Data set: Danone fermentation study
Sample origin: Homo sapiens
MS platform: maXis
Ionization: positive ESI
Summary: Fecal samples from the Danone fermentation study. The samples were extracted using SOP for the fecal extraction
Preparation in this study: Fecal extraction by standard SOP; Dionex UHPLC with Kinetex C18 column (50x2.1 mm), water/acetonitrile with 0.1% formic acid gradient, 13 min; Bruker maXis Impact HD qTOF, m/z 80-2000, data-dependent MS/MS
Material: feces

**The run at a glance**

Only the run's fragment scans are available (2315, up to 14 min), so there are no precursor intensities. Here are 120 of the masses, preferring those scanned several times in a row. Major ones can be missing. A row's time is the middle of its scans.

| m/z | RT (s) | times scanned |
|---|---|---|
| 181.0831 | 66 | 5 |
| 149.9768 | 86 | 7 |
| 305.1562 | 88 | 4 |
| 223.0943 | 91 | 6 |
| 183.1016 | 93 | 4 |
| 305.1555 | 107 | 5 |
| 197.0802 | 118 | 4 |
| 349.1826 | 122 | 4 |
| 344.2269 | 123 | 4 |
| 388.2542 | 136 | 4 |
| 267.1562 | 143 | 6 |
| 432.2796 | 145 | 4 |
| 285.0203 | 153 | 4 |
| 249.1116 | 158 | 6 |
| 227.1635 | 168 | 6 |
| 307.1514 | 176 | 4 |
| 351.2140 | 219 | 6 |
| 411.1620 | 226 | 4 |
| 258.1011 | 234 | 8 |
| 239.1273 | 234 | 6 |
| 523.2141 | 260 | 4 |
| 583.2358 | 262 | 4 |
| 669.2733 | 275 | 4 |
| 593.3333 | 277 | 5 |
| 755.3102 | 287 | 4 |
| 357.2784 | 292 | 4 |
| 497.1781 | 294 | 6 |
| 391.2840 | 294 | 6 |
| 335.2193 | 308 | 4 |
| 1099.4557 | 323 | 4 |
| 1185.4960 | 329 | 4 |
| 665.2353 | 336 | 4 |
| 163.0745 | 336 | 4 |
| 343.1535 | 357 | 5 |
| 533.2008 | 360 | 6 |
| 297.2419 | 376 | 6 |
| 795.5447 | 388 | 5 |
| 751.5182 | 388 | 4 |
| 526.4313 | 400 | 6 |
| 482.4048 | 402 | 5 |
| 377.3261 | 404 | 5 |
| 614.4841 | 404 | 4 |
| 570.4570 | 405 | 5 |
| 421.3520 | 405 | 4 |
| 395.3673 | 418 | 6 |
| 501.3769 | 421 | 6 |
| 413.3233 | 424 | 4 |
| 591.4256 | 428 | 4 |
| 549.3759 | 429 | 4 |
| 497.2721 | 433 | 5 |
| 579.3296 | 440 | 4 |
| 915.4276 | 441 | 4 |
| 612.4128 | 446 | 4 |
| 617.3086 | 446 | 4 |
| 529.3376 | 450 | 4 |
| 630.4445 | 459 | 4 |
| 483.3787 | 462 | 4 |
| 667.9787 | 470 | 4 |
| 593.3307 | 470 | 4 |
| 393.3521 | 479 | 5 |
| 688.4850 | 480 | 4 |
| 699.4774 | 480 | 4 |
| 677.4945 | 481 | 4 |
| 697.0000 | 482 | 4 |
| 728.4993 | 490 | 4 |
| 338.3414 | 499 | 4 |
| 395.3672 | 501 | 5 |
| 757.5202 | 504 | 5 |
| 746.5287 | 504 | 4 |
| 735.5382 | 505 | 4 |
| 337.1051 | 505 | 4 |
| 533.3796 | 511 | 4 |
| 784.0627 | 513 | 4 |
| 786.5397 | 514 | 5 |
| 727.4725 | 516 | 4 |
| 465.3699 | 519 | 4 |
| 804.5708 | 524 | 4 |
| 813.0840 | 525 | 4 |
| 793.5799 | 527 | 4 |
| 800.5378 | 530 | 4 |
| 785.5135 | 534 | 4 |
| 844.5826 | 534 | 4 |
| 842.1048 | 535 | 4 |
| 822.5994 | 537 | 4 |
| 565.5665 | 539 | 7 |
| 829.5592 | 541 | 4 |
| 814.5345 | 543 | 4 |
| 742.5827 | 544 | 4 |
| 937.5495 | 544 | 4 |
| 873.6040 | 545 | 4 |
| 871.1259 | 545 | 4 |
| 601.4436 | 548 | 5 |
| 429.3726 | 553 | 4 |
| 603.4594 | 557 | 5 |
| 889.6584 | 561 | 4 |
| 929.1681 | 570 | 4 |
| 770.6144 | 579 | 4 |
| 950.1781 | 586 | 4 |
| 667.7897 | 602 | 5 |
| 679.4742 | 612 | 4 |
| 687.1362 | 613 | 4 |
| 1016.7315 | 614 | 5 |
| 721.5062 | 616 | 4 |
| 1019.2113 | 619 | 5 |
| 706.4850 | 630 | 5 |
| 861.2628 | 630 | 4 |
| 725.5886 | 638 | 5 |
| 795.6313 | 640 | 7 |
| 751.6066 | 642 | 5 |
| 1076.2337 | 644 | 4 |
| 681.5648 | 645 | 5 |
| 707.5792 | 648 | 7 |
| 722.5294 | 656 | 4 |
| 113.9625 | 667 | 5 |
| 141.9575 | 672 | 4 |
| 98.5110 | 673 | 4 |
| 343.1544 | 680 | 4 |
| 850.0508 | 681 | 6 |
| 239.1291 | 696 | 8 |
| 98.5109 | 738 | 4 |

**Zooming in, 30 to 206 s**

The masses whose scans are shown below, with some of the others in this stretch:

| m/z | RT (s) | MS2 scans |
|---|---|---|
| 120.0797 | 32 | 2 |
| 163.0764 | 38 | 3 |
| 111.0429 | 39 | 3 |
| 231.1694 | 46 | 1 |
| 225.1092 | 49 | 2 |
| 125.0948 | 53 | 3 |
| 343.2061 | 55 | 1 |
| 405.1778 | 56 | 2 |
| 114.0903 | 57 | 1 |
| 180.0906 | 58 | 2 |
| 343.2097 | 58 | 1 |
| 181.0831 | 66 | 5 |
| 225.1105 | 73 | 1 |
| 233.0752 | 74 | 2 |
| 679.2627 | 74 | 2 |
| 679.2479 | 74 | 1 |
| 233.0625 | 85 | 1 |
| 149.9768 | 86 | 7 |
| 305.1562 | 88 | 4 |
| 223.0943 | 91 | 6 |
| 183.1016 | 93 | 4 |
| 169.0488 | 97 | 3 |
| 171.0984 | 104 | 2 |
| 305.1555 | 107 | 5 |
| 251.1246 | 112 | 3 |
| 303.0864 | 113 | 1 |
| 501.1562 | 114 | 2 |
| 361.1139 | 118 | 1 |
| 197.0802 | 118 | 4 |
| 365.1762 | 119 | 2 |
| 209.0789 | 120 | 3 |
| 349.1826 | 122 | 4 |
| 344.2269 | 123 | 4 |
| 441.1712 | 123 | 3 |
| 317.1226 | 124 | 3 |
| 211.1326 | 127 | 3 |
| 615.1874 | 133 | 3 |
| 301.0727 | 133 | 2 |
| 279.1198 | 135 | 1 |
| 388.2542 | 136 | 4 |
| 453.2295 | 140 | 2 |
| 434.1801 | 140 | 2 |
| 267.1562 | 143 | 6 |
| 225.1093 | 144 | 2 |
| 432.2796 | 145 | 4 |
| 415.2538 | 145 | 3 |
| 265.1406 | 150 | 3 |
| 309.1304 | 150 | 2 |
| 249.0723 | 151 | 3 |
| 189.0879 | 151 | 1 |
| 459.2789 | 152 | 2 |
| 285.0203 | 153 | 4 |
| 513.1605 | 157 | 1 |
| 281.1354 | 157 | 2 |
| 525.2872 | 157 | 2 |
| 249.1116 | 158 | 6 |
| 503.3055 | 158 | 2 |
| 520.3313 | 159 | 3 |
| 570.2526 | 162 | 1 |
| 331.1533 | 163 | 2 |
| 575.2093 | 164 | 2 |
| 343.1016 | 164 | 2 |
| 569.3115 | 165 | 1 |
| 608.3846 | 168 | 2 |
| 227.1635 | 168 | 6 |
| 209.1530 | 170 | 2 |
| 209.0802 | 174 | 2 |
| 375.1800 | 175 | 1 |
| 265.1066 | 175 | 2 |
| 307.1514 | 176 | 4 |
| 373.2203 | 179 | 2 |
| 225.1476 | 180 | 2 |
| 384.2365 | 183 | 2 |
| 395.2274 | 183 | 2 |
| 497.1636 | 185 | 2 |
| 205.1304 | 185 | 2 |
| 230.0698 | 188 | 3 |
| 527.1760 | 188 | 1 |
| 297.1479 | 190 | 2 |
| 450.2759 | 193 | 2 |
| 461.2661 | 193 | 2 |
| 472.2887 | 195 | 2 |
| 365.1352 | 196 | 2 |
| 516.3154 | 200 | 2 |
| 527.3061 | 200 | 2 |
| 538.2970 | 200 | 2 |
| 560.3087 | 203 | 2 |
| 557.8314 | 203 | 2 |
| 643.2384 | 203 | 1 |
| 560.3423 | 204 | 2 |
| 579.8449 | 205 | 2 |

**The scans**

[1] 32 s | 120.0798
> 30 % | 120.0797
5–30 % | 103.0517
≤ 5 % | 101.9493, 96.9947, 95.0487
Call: Ion formula C8H10N+; adduct and structure open. A better scan would help confirm this.

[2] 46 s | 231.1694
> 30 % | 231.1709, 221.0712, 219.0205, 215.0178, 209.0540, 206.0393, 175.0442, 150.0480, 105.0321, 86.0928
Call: Ion formula C11H23N2O3+; adduct and structure open. A better scan would help confirm this. Some main peaks are unassigned, so the spectrum may be mixed.

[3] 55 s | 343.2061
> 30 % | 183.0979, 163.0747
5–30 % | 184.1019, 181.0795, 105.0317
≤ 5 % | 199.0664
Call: Tentative composition C16H32NaO6+. A better scan would help confirm this. Confidence 0.61.
Peaks:
m/z 183.0979 C8H16NaO3+
m/z 163.0747 C10H11O2+

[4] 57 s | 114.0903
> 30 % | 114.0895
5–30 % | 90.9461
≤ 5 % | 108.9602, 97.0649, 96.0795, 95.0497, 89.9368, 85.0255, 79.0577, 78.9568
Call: Ion formula C6H12NO+; adduct and structure open.

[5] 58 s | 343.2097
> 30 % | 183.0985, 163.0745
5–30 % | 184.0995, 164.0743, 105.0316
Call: Ion formula C16H32NaO6+; adduct and structure open. A better scan would help confirm this. Confidence 0.94.
Peaks:
m/z 183.0985 C8H16NaO3+
m/z 163.0745 C10H11O2+

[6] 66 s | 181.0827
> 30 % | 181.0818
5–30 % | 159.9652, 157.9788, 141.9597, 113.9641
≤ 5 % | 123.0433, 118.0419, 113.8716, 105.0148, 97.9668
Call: Reads as inorganic or metal-containing ion. A better scan would help confirm this. Confidence 0.75.

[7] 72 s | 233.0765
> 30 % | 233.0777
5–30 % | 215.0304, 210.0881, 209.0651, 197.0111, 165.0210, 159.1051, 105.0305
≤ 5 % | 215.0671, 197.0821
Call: Tentative composition C11H14NaO4+. A better scan would help confirm this.

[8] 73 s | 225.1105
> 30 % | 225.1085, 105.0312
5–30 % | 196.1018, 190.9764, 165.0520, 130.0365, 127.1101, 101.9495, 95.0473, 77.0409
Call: No formula scored well. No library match.

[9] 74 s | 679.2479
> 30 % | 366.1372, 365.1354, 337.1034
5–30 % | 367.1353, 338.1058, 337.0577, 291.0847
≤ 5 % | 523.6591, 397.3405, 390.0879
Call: Tentative composition C35H35N8O5S+. A better scan would help confirm this. Confidence 0.55.
Chance of each structure for C35H34N8O5S [M+H]+:
[C-]#[N+]C(=Cc1cc2c(s1)-c1ccc(N(C)CCOC(=O)NCc3ccc(COc4nc(N)nc5nc[nH]c45)cc3)cc1C2(C)C)C(=O)OC: 0.09
COC(=O)C(C#N)=Cc1cc2c(s1)-c1ccc(N(C)CCOC(=O)NCc3ccc(COc4nc(N)nc5nc[nH]c45)cc3)cc1C2(C)C: 0.04
something else: 0.87
Peaks:
m/z 367.1353 C22H23O3S+
m/z 291.0847 C8H15N6O4S+

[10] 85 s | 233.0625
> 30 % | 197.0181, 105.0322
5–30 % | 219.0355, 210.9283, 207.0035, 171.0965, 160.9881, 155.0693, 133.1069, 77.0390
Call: Low-mass fragments fit 77.0390 C6H5+. No formula scored well. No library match.

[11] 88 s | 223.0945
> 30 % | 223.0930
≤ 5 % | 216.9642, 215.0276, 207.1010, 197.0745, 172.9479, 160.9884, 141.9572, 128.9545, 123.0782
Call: Tentative composition C10H16NaO4+. A better scan would help confirm this.

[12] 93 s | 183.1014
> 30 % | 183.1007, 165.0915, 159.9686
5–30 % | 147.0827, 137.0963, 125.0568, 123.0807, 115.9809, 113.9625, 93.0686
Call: Likely formula C10H14O3 ([M+H]+, ion C10H15O3+).

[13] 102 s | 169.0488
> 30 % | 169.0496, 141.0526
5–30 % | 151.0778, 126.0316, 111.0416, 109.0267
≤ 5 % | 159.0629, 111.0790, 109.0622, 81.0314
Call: Likely formula C8H8O4 ([M+H]+, ion C8H9O4+).

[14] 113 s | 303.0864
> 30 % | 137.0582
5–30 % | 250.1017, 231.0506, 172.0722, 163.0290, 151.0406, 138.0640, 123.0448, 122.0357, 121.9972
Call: Ion formula C16H15O6+; adduct and structure open. A better scan would help confirm this. Some main peaks are unassigned, so the spectrum may be mixed.

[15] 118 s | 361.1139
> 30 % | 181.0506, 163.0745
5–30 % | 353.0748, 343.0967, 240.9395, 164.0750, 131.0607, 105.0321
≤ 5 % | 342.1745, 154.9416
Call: Tentative composition C15H21O10+. A better scan would help confirm this. Confidence 0.78.
Peaks:
m/z 163.0745 C10H11O2+

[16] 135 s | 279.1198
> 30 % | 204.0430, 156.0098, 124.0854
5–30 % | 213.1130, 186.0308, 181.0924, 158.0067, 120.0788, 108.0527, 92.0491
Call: Tentative composition C13H20NaO5+. Another ion of the same compound would help confirm this.

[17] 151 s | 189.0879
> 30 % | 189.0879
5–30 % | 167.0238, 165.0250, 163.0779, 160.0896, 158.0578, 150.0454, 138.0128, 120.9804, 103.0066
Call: Ion formula C10H14NaO2+; adduct and structure open. Another ion of the same compound would help confirm this.

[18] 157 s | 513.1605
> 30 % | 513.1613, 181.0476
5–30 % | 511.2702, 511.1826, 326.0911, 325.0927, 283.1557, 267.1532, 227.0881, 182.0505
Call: Tentative composition C23H29O13+. A better scan would help confirm this. Some main peaks are unassigned, so the spectrum may be mixed.

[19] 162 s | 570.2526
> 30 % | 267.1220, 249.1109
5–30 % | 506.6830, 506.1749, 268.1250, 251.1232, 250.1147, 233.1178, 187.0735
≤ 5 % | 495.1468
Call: Likely Lyoniside, COc1cc(C2c3c(cc(OC)c(O)c3OC)CC(CO)C2COC2OCC(O)C(O)C2O)cc(OC)c1O or a close isomer (C27H36O12, [M+NH4]+). A better scan would help confirm this. Confidence 0.70.
Chance of each structure for C27H36O12 [M+NH4]+:
Lyoniside, COc1cc(C2c3c(cc(OC)c(O)c3OC)CC(CO)C2COC2OCC(O)C(O)C2O)cc(OC)c1O: 0.28
COc1cc(C2c3c(cc(OC)c(OC4OCC(O)C(O)C4O)c3OC)CC(CO)C2CO)cc(OC)c1O: 0.11
something else: 0.61
Peaks:
m/z 267.1220 C14H19O5+
m/z 249.1109 C14H17O4+
m/z 233.1178 C14H17O3+

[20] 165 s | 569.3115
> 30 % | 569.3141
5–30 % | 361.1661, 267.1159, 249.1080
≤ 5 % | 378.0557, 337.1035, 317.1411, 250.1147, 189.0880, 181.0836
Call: Tentative composition C24H50NaO13+. Another ion of the same compound would help confirm this.

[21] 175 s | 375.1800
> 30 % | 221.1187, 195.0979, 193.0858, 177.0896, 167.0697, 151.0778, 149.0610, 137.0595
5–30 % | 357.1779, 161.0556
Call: Ion formula C21H27O6+; adduct and structure open.

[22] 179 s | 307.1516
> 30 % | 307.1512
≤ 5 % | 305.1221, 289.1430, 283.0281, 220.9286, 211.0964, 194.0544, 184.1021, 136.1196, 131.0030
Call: Tentative composition C15H24NaO5+. A better scan would help confirm this.

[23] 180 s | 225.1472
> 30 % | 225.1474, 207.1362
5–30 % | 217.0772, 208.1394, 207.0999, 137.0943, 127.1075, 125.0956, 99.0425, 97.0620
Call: Tentative composition C13H21O3+. Confidence 0.60.
Peaks:
m/z 225.1474 C13H21O3+ (precursor)
m/z 207.1362 C13H19O2+ (H2O lost)
m/z 125.0956 C8H13O+

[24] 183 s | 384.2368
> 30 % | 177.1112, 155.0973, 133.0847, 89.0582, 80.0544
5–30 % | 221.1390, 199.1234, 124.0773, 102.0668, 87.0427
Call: Tentative composition C20H34NO6+. A better scan would help confirm this. Confidence 0.84.
Peaks:
m/z 221.1390 C13H19NO2+•
m/z 177.1112 C8H17O4+
m/z 133.0847 C6H13O3+

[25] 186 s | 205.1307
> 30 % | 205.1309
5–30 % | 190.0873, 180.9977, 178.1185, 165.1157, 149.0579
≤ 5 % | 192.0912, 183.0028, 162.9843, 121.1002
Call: Ion formula C10H18N2NaO+; adduct and structure open. A better scan would help confirm this.

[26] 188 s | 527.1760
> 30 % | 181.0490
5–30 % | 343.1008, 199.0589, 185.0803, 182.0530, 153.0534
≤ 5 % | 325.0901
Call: [M+H]+ of C24H30O13; a weak lead is COc1cc(C(=O)OCC2OC(Oc3cc(OC)c(OC)c(OC)c3)C(O)C(O)C2O)cc(OC)c1O or something close to it. Confidence 0.53.
Chance of each structure for C24H30O13 [M+H]+:
COc1cc(C(=O)OCC2OC(Oc3cc(OC)c(OC)c(OC)c3)C(O)C(O)C2O)cc(OC)c1O: 0.12
COc1cc(OC)c(OC2OC(COC(=O)c3cc(OC)c(O)c(OC)c3)C(O)C(O)C2O)c(OC)c1 (in silico): 0.04
something else: 0.84
Peaks:
m/z 343.1008 C15H19O9+
m/z 325.0901 C15H17O8+
m/z 199.0589 C9H11O5+
m/z 185.0803 C9H13O4+
m/z 181.0490 C9H9O4+
m/z 153.0534 C8H9O3+

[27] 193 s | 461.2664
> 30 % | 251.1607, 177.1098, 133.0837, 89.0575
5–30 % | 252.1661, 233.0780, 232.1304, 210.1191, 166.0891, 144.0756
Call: Tentative composition C25H37N2O6+. A better scan would help confirm this.

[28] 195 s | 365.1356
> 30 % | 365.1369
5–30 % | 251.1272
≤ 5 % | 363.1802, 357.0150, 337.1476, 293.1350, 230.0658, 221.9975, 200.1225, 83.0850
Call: Tentative composition C20H22NaO5+. A better scan would help confirm this.

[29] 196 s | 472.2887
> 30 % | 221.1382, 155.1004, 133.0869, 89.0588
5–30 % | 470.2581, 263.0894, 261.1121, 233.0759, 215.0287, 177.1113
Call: Tentative composition C24H42NO8+.

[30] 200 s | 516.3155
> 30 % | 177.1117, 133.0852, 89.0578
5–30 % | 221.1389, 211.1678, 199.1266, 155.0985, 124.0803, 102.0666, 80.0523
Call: Tentative composition C26H46NO9+. A better scan would help confirm this. Confidence 0.86.
Peaks:
m/z 221.1389 C10H21O5+
m/z 211.1678 C13H23O2+
m/z 177.1117 C8H17O4+
m/z 133.0852 C6H13O3+

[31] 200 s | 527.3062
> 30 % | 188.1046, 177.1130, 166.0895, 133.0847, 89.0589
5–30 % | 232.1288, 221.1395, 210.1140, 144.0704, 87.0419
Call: Tentative composition C24H47O12+. A better scan would help confirm this. Confidence 0.89.
Peaks:
m/z 133.0847 C6H13O3+
m/z 89.0589 C4H9O2+

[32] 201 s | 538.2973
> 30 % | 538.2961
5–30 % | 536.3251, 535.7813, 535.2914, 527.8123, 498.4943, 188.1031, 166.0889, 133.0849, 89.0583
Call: Tentative composition C26H45NNaO9+. Another ion of the same compound would help confirm this.

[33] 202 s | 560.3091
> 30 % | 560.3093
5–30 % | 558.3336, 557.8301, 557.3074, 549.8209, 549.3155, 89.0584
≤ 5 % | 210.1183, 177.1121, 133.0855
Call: Low-mass fragments fit 89.0584 C4H9O2+. Commonly read as 89.0584 (polyethylene glycol unit), though other structures fit. No formula scored well. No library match.

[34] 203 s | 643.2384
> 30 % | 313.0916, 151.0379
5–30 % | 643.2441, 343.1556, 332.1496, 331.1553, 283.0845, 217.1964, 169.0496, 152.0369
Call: Tentative composition C33H39O13+. A better scan would help confirm this. Confidence 0.80.
Peaks:
m/z 643.2441 C33H39O13+ (precursor)
m/z 313.0916 C14H17O8+
m/z 169.0496 C8H9O4+
m/z 151.0379 C8H7O3+

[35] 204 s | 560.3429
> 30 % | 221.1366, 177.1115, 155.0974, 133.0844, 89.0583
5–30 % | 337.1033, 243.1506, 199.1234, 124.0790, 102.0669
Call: Tentative composition C28H50NO10+. A better scan would help confirm this.

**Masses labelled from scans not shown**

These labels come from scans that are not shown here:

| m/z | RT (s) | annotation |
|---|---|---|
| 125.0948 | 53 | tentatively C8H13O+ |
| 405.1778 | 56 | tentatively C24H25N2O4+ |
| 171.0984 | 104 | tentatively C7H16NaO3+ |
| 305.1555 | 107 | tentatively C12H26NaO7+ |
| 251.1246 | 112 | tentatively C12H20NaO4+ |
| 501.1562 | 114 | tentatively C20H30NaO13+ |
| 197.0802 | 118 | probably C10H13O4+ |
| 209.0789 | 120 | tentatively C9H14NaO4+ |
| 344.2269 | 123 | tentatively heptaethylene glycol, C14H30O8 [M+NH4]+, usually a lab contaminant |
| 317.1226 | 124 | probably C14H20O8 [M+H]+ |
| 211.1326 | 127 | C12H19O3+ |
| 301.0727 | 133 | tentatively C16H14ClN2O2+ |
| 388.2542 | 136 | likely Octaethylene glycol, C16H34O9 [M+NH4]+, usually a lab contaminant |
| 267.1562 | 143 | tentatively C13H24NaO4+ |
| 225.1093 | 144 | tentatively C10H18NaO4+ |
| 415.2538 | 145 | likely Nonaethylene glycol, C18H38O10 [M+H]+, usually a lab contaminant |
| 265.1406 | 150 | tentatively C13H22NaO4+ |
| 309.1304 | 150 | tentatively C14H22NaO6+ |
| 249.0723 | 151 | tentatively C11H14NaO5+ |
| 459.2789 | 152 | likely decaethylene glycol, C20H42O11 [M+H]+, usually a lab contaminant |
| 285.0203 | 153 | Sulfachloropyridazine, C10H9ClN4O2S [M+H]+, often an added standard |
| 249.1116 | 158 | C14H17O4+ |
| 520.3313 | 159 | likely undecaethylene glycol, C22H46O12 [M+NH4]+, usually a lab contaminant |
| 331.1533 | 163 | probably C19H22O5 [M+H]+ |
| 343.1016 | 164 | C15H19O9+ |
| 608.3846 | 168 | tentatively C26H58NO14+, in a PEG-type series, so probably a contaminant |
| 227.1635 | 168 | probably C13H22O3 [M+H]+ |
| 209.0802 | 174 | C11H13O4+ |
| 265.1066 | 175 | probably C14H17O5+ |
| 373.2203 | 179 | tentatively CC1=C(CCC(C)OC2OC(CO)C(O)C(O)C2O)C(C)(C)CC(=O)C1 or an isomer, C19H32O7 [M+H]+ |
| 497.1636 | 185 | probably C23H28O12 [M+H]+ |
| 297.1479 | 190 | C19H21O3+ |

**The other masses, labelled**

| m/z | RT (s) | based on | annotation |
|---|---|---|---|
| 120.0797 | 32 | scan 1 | probably C8H10N+ |
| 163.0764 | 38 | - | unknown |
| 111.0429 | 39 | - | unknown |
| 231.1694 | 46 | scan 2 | probably C11H23N2O3+ (the spectrum may be mixed) |
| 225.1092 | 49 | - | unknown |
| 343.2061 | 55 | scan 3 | tentatively C16H32NaO6+ |
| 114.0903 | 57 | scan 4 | probably C6H12NO+ |
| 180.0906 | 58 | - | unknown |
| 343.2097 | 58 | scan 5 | probably C16H32NaO6+ |
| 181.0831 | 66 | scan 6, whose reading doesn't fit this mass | unknown |
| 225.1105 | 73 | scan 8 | unknown |
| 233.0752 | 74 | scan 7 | tentatively C11H14NaO4+ |
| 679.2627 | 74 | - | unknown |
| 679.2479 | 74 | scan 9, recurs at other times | tentatively C35H35N8O5S+ (perhaps background, or a peak's tail) |
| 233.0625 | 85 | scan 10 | unknown |
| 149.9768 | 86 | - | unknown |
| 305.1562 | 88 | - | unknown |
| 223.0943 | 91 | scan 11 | tentatively C10H16NaO4+ |
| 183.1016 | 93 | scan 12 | probably C10H14O3 [M+H]+ |
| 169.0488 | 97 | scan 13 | probably C8H8O4 [M+H]+ |
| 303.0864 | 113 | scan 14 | probably C16H15O6+ (the spectrum may be mixed) |
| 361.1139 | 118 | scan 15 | tentatively C15H21O10+ |
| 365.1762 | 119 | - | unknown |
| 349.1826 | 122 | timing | probably [M+Na]+ of the molecule that gives 344.2269 (tentatively heptaethylene glycol), usually a lab contaminant |
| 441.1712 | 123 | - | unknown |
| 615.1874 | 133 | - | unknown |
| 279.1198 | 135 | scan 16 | tentatively C13H20NaO5+ |
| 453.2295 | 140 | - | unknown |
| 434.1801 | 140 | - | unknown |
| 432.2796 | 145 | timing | probably [M+NH4]+ of the molecule that gives 415.2538 (likely Nonaethylene glycol), usually a lab contaminant |
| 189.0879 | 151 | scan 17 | probably C10H14NaO2+ |
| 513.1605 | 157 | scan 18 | tentatively C23H29O13+ (the spectrum may be mixed) |
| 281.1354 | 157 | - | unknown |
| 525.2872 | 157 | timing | probably [M+Na]+ of the molecule that gives 520.3313 (likely undecaethylene glycol), usually a lab contaminant |
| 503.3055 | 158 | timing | probably [M+H]+ of the molecule that gives 520.3313 (likely undecaethylene glycol), usually a lab contaminant |
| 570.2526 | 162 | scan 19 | likely Lyoniside or an isomer, C27H36O12 [M+NH4]+ |
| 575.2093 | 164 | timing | probably [M+Na]+ of the molecule that gives 570.2526 (likely Lyoniside or an isomer) |
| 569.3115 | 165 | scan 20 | tentatively C24H50NaO13+ |
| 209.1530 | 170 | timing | probably [M+H-H2O]+ of the molecule that gives 227.1635 (C13H22O3) |
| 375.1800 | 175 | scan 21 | probably C21H27O6+ |
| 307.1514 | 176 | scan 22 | tentatively C15H24NaO5+ |
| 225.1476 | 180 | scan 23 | tentatively C13H21O3+ |
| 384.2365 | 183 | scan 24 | tentatively C20H34NO6+, in a PEG-type series, so probably a contaminant |
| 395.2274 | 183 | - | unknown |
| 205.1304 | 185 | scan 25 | probably C10H18N2NaO+ |
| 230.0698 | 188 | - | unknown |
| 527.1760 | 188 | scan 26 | tentatively COc1cc(C(=O)OCC2OC(Oc3cc(OC)c(OC)c(OC)c3)C(O)C(O)C2O)cc(OC)c1O or an isomer, C24H30O13 [M+H]+ |
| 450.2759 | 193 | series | likely an ethoxylated polymer, one of a series 44.026 Da apart in neutral mass |
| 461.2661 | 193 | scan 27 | tentatively C25H37N2O6+ |
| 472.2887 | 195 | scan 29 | tentatively C24H42NO8+, in a PEG-type series, so probably a contaminant |
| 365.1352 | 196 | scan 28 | tentatively C20H22NaO5+ |
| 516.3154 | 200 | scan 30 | tentatively C26H46NO9+, in a PEG-type series, so probably a contaminant |
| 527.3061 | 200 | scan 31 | tentatively C24H47O12+, in a PEG-type series, so probably a contaminant |
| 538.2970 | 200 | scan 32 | tentatively C26H45NNaO9+, in a PEG-type series, so probably a contaminant |
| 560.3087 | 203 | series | likely an ethoxylated polymer, one of a series 44.026 Da apart in neutral mass |
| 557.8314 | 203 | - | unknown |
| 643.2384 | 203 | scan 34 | tentatively C33H39O13+ |
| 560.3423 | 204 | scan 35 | tentatively C28H50NO10+, in a PEG-type series, so probably a contaminant |
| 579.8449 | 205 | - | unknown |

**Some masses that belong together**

- At 123 s, 2 masses probably come from one molecule, tentatively heptaethylene glycol (C14H30O8), usually a lab contaminant: 344.2269 [M+NH4]+ and 349.1826 [M+Na]+.
- At 145 s, 2 masses probably come from one molecule, likely Nonaethylene glycol (C18H38O10), usually a lab contaminant: 415.2538 [M+H]+ and 432.2796 [M+NH4]+.
- At 159 s, 3 masses probably come from one molecule, likely undecaethylene glycol (C22H46O12), usually a lab contaminant: 520.3313 [M+NH4]+, 503.3055 [M+H]+ and 525.2872 [M+Na]+.
- At 162 s, 2 masses probably come from one molecule, likely Lyoniside or an isomer (C27H36O12): 570.2526 [M+NH4]+ and 575.2093 [M+Na]+.
- At 168 s, 2 masses probably come from one molecule, C13H22O3: 227.1635 [M+H]+ and 209.1530 [M+H-H2O]+.